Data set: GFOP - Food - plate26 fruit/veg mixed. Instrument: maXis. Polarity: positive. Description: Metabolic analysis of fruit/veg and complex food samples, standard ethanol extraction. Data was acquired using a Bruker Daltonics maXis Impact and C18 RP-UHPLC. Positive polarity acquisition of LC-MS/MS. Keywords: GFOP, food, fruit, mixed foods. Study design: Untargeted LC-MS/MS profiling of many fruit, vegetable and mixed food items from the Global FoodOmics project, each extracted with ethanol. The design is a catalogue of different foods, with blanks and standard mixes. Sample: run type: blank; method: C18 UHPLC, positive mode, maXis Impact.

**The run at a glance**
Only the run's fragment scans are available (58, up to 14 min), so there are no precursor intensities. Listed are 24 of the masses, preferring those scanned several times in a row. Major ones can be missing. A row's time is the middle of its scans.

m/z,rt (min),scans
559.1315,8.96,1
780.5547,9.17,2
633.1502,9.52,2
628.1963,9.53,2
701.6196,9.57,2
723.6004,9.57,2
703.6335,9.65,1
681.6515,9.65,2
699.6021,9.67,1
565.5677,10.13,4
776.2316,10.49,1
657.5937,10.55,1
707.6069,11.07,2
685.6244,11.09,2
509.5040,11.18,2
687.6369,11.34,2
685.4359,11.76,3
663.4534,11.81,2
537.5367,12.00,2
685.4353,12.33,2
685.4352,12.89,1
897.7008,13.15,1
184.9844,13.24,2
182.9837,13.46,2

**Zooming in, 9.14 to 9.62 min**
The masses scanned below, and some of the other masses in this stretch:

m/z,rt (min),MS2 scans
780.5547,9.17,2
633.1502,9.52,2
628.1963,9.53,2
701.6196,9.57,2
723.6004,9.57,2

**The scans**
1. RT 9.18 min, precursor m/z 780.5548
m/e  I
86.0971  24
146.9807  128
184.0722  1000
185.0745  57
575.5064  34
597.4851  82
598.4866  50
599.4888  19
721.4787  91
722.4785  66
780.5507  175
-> Ion formula probably C42H80NNaO8P+.
Annotated peaks: 780.5507: C42H80NNaO8P+ (precursor); 722.4785: C38H70NNaO8P+ (loss of C4H10); 721.4787: C39H71NaO8P+ (loss of C3H9N); 146.9807: C2H5NaO4P+

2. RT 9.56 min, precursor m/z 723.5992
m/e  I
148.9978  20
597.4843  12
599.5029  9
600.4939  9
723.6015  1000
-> Ion C44H80N2NaO4+, likely [M+Na]+ of C44H80N2O4; structure open. Another ion of the same compound would help confirm this.

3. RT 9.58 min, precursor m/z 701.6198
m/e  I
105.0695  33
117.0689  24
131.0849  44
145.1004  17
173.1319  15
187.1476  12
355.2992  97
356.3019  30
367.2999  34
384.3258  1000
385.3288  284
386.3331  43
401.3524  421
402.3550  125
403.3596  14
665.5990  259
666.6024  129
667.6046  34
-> Elutes with scan 2, and the two masses fit one molecule, C44H80N2O4, as [M+Na]+ there and [M+H]+ here. That would make the ion C44H81N2O4+.
Annotated peaks: 665.5990: C44H77N2O2+ (loss of 2 H2O); 401.3524: C26H45N2O+; 384.3258: C26H42NO+; 355.2992: C25H39O+; 131.0849: C10H11+
Candidates for C44H80N2O4 [M+H]+, with the chance of each: 28% CCCCCCC(O)CCCCCCCCCCC(=O)NCc1cccc(CNC(=O)CCCCCCCCCCC(O)CCCCCC)c1; 17% CCCCCCC(O)CCCCCCCCCCC(=O)NCc1ccc(CNC(=O)CCCCCCCCCCC(O)CCCCCC)cc1; 3% CCCCCCCC(O)CCCCCCCCCC(=O)NCc1cccc(CNC(=O)CCCCCCCCCC(O)CCCCCCC)c1; 52% not listed

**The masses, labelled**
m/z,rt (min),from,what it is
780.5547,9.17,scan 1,tentatively C42H80NNaO8P+
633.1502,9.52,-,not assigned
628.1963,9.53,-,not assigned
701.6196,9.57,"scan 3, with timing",probably [M+H]+ of the molecule that gives 723.6004 (C44H80N2O4)
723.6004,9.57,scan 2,probably C44H80N2O4 [M+Na]+

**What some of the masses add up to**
- At 9.57 min, 2 masses probably come from one molecule, C44H80N2O4: 723.6004 [M+Na]+ and 701.6196 [M+H]+.